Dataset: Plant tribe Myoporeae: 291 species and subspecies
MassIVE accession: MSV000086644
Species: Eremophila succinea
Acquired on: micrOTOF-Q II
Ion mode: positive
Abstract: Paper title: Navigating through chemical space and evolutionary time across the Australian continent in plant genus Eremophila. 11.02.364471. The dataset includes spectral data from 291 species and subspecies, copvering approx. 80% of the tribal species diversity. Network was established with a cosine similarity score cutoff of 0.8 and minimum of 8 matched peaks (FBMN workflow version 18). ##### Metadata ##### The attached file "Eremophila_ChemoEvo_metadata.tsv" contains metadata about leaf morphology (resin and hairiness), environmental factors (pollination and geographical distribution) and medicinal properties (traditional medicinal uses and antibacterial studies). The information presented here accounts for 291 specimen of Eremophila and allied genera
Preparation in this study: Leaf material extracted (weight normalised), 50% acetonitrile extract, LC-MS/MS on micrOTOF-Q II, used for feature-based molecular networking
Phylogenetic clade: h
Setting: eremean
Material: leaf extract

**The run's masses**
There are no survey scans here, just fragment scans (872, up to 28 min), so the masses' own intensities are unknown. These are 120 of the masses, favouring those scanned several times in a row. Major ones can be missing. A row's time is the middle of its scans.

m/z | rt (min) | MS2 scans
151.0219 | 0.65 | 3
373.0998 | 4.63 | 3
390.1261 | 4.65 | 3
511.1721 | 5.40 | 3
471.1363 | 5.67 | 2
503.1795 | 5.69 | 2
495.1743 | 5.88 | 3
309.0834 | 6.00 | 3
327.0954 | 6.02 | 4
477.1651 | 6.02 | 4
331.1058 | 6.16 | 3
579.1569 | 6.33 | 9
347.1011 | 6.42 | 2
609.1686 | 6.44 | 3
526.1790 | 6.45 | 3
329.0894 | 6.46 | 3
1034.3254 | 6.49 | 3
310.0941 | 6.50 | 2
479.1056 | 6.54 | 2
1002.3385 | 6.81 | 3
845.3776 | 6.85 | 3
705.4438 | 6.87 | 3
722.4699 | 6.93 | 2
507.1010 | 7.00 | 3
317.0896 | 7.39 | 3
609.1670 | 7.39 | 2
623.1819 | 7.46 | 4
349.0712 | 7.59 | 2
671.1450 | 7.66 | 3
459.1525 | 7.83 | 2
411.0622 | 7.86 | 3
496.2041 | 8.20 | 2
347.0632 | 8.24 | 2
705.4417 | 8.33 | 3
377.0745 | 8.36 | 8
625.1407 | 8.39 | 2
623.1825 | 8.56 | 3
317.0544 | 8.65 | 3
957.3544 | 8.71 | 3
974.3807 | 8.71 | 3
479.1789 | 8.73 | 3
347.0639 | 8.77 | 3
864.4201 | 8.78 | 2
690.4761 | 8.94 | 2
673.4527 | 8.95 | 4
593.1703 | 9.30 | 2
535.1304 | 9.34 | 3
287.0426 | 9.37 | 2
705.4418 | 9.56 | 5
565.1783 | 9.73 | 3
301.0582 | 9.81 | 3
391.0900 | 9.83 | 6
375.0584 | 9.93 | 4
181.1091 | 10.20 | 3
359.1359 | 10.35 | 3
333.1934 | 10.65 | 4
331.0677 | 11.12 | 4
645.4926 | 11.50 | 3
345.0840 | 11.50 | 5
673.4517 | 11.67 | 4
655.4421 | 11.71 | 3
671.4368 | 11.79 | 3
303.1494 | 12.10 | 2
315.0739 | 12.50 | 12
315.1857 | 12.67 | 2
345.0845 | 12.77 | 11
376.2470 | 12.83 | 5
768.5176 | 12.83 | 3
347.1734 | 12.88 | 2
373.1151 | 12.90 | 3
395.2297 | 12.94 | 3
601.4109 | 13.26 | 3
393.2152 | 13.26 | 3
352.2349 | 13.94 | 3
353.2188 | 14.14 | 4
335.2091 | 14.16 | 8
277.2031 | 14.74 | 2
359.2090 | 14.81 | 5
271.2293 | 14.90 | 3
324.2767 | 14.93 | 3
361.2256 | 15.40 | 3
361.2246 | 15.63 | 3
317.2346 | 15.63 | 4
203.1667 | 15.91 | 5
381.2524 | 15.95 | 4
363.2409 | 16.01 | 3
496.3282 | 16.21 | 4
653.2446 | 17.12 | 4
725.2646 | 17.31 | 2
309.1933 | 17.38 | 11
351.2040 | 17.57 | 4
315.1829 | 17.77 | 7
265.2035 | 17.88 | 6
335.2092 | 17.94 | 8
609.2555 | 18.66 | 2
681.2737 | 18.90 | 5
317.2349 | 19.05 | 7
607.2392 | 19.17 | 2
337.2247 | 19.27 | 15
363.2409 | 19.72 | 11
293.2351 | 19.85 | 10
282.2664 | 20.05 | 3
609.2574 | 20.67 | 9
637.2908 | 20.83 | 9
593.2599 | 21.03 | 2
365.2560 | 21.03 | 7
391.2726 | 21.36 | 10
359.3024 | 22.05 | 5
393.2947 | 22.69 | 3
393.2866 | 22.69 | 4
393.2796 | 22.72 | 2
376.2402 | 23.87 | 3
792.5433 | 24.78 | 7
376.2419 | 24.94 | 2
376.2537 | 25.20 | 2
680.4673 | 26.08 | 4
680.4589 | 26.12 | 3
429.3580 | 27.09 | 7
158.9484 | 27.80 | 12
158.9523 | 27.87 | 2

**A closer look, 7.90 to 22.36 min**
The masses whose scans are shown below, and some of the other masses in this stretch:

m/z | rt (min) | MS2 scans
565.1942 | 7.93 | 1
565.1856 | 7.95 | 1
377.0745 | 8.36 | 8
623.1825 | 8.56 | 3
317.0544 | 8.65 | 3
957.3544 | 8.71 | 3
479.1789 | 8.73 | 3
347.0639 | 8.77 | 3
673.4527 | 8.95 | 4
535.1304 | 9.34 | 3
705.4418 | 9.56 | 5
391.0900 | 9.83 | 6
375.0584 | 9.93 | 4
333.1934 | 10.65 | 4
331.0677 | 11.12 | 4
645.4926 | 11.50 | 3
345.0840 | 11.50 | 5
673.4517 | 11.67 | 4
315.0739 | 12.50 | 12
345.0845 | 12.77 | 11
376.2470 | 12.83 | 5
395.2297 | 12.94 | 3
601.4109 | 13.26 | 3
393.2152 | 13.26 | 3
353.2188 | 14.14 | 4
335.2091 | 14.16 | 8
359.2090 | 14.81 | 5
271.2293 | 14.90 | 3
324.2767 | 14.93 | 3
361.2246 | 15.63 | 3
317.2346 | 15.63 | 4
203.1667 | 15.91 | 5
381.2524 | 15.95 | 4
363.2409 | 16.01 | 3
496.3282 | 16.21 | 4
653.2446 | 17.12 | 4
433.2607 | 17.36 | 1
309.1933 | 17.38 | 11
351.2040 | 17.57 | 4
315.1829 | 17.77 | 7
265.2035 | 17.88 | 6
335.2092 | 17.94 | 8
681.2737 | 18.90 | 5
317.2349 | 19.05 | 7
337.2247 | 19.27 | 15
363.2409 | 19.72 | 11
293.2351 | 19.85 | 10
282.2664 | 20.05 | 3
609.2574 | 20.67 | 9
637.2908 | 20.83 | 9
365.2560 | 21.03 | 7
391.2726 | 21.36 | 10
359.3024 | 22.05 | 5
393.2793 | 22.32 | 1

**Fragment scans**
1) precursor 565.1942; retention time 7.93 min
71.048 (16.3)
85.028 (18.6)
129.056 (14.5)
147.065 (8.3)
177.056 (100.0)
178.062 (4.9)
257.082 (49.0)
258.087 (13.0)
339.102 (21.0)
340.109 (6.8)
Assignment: Ion formula probably C27H33O13+.

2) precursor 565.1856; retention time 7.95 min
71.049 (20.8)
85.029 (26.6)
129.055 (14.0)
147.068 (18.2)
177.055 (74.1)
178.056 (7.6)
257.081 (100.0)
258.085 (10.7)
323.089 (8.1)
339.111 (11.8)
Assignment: Ion formula probably C27H33O13+. This scan alone may not settle the call.

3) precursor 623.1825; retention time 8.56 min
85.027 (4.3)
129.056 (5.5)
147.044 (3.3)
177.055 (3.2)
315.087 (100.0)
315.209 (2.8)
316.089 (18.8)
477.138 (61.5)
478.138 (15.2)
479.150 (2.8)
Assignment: Ion formula probably C32H31O13+.

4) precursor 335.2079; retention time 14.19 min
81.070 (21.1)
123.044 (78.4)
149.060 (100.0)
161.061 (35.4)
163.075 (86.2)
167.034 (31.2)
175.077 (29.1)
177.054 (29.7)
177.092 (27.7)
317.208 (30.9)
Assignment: Likely calcium adduct ion: CaC15H35O5+.

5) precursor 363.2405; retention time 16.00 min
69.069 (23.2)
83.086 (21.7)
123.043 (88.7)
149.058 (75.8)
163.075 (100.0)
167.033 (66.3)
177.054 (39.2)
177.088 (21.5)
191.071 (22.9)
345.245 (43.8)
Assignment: Likely calcium adduct ion: CaC17H39O5+.

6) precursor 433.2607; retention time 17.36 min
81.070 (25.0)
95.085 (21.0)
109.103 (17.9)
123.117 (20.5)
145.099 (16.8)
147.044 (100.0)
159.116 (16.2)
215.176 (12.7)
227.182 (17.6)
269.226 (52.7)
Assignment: Ion formula probably C25H37O6+.
Ranked candidates for C25H36O6 [M+H]+: Oleandrigenin, CC(=O)OC1CC2(O)C3CCC4CC(O)CCC4(C)C3CCC2(C)C1C1=CC(=O)OC1, p=0.19 | not listed, p=0.81

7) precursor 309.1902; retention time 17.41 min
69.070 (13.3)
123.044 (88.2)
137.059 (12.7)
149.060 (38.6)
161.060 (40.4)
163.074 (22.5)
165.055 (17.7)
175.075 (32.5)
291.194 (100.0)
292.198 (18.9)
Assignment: Ion formula probably C14H29O7+. The call may need more than this one scan.

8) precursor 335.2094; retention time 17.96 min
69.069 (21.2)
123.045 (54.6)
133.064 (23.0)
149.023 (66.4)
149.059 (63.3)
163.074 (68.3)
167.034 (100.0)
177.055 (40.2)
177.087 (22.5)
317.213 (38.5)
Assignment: Likely calcium adduct ion: CaC15H35O5+.

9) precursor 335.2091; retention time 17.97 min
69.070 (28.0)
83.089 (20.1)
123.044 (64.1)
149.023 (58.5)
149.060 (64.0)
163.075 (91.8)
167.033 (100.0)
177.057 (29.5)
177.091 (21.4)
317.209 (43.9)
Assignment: Likely calcium adduct ion: CaC15H35O5+.

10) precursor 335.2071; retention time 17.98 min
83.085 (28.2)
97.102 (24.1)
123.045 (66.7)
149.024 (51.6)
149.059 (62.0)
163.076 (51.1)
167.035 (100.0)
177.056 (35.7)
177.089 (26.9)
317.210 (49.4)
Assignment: Likely calcium adduct ion: CaC15H35O5+.

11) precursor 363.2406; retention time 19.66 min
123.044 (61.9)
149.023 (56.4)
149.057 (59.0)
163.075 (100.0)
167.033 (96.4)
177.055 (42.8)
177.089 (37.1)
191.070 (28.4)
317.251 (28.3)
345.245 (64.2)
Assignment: Likely calcium adduct ion: CaC17H39O5+.

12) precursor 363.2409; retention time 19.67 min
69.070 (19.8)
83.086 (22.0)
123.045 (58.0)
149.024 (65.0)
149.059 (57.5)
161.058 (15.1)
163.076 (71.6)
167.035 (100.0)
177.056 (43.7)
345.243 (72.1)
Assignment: Likely calcium adduct ion: CaC17H39O5+.

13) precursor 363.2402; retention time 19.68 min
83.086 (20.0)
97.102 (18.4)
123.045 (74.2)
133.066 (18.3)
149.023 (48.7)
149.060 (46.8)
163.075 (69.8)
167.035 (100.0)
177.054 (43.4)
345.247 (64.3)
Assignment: Likely calcium adduct ion: CaC17H39O5+.

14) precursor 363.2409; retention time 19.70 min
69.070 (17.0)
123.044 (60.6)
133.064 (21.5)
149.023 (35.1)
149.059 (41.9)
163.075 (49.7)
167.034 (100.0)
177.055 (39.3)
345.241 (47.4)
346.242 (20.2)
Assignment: Likely calcium adduct ion: CaC17H39O5+.

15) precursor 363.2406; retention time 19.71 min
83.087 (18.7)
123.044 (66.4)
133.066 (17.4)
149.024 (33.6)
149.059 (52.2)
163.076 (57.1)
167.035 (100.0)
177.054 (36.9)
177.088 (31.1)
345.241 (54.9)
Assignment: Likely calcium adduct ion: CaC17H39O5+.

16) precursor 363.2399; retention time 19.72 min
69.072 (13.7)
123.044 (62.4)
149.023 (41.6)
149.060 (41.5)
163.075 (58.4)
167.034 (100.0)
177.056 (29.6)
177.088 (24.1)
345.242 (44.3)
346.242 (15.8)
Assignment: Likely calcium adduct ion: CaC17H39O5+.

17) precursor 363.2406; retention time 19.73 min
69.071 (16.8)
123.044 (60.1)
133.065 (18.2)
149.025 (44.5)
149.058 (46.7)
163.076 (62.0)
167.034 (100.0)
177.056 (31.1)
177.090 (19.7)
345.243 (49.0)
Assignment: Likely calcium adduct ion: CaC17H39O5+.

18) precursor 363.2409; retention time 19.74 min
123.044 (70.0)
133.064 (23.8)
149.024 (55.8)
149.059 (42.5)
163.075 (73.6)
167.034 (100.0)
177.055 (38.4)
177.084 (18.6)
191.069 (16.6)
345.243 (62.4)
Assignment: Likely calcium adduct ion: CaC17H39O5+.

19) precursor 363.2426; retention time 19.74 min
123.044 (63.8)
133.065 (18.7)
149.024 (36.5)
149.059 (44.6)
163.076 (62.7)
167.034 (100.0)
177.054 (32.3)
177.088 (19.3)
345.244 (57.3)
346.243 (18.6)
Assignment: Likely calcium adduct ion: CaC17H39O5+.

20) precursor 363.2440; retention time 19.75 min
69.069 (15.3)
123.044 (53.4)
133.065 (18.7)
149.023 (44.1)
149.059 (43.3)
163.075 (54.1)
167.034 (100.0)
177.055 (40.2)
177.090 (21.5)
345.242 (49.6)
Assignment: Likely calcium adduct ion: CaC17H39O5+.

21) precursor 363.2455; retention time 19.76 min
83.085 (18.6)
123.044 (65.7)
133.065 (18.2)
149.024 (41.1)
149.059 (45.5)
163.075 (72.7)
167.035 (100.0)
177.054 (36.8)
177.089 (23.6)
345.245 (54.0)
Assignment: Likely calcium adduct ion: CaC17H39O5+.

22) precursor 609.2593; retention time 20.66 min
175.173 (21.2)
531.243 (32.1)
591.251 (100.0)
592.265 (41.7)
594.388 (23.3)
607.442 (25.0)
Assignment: Ion formula probably C32H42NaO10+. This scan alone may not settle the call.

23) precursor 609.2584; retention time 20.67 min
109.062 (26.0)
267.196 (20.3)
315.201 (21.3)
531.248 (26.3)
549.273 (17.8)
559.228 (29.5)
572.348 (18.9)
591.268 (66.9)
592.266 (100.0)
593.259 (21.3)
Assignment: Ion formula probably C32H42NaO10+. This scan alone may not settle the call.

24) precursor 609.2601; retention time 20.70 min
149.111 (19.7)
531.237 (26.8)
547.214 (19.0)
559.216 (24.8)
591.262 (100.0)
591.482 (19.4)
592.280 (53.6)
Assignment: Ion formula probably C32H42NaO10+. This scan alone may not settle the call.

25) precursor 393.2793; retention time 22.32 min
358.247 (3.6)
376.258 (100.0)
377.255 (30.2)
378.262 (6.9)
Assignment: Ion formula probably C21H37N4O3+.
Ranked candidates for C21H33N3O3 [M+NH4]+: CC(C)(C)C(=O)Nc1cc(NC(=O)C(C)(C)C)cc(NC(=O)C(C)(C)C)c1, p=0.28 | not listed, p=0.72

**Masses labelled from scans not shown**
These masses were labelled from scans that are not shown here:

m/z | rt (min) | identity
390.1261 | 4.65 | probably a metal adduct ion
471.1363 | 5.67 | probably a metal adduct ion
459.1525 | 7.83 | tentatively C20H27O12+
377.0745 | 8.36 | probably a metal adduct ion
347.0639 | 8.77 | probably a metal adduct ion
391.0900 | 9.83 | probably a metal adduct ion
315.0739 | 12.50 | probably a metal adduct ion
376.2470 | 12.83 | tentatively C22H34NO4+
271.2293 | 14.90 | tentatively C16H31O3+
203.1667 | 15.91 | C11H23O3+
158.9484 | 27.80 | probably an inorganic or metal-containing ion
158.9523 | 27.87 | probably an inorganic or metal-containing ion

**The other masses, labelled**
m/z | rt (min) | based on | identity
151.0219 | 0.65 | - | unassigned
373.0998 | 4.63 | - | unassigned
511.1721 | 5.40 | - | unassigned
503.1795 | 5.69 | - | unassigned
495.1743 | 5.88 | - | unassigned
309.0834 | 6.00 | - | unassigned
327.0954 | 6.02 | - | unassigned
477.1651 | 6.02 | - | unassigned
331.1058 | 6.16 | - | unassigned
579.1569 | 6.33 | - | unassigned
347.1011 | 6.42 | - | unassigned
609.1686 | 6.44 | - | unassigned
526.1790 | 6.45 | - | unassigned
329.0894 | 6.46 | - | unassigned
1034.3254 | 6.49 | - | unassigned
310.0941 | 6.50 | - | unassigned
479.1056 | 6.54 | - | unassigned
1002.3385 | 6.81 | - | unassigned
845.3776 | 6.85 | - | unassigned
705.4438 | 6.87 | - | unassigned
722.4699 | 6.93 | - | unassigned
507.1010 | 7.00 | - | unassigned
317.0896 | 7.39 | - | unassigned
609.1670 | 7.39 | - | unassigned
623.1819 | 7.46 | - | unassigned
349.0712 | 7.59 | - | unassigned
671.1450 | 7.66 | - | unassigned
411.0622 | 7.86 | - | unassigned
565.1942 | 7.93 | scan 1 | tentatively C27H33O13+
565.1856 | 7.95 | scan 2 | tentatively C27H33O13+
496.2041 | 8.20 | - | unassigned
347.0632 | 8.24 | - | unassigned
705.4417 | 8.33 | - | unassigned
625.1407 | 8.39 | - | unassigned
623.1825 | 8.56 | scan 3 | tentatively C32H31O13+
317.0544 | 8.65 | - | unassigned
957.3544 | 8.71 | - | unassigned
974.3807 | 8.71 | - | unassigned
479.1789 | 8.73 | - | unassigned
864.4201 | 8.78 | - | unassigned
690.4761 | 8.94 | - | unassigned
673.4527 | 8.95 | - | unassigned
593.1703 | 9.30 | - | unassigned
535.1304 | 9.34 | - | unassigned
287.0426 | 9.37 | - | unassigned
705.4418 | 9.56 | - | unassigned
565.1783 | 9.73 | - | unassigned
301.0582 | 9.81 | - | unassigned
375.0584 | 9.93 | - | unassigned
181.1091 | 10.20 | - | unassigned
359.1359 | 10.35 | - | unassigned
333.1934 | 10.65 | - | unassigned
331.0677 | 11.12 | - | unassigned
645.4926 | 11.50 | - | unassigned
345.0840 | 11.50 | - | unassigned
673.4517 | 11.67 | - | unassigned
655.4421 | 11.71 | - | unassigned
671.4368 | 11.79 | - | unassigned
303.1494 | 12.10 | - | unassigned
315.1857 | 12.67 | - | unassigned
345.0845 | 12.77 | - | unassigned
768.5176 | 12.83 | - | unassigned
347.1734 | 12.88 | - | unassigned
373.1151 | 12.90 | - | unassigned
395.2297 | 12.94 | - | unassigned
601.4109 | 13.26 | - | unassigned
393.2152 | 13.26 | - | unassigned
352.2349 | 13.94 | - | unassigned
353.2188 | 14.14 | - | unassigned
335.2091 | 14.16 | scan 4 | probably a calcium adduct ion
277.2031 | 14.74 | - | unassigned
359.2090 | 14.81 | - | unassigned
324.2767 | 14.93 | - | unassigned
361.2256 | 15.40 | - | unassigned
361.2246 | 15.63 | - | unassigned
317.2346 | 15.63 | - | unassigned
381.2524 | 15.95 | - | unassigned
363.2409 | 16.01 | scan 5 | probably a calcium adduct ion
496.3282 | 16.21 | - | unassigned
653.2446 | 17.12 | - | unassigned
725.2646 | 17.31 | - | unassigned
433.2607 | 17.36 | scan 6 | tentatively C25H37O6+
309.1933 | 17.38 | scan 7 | tentatively C14H29O7+
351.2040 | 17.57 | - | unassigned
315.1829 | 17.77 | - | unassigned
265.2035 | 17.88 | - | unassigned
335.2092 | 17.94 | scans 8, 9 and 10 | probably a calcium adduct ion
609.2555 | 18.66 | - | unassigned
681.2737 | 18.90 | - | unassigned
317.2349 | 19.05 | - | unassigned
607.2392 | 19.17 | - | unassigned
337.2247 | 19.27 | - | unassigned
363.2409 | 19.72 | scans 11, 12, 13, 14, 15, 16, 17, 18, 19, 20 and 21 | probably a calcium adduct ion
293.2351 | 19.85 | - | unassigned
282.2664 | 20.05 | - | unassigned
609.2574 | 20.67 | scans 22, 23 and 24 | tentatively C32H42NaO10+
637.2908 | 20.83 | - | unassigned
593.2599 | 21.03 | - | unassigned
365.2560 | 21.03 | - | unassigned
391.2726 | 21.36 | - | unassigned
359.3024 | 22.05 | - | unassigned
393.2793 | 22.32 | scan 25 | tentatively C21H37N4O3+
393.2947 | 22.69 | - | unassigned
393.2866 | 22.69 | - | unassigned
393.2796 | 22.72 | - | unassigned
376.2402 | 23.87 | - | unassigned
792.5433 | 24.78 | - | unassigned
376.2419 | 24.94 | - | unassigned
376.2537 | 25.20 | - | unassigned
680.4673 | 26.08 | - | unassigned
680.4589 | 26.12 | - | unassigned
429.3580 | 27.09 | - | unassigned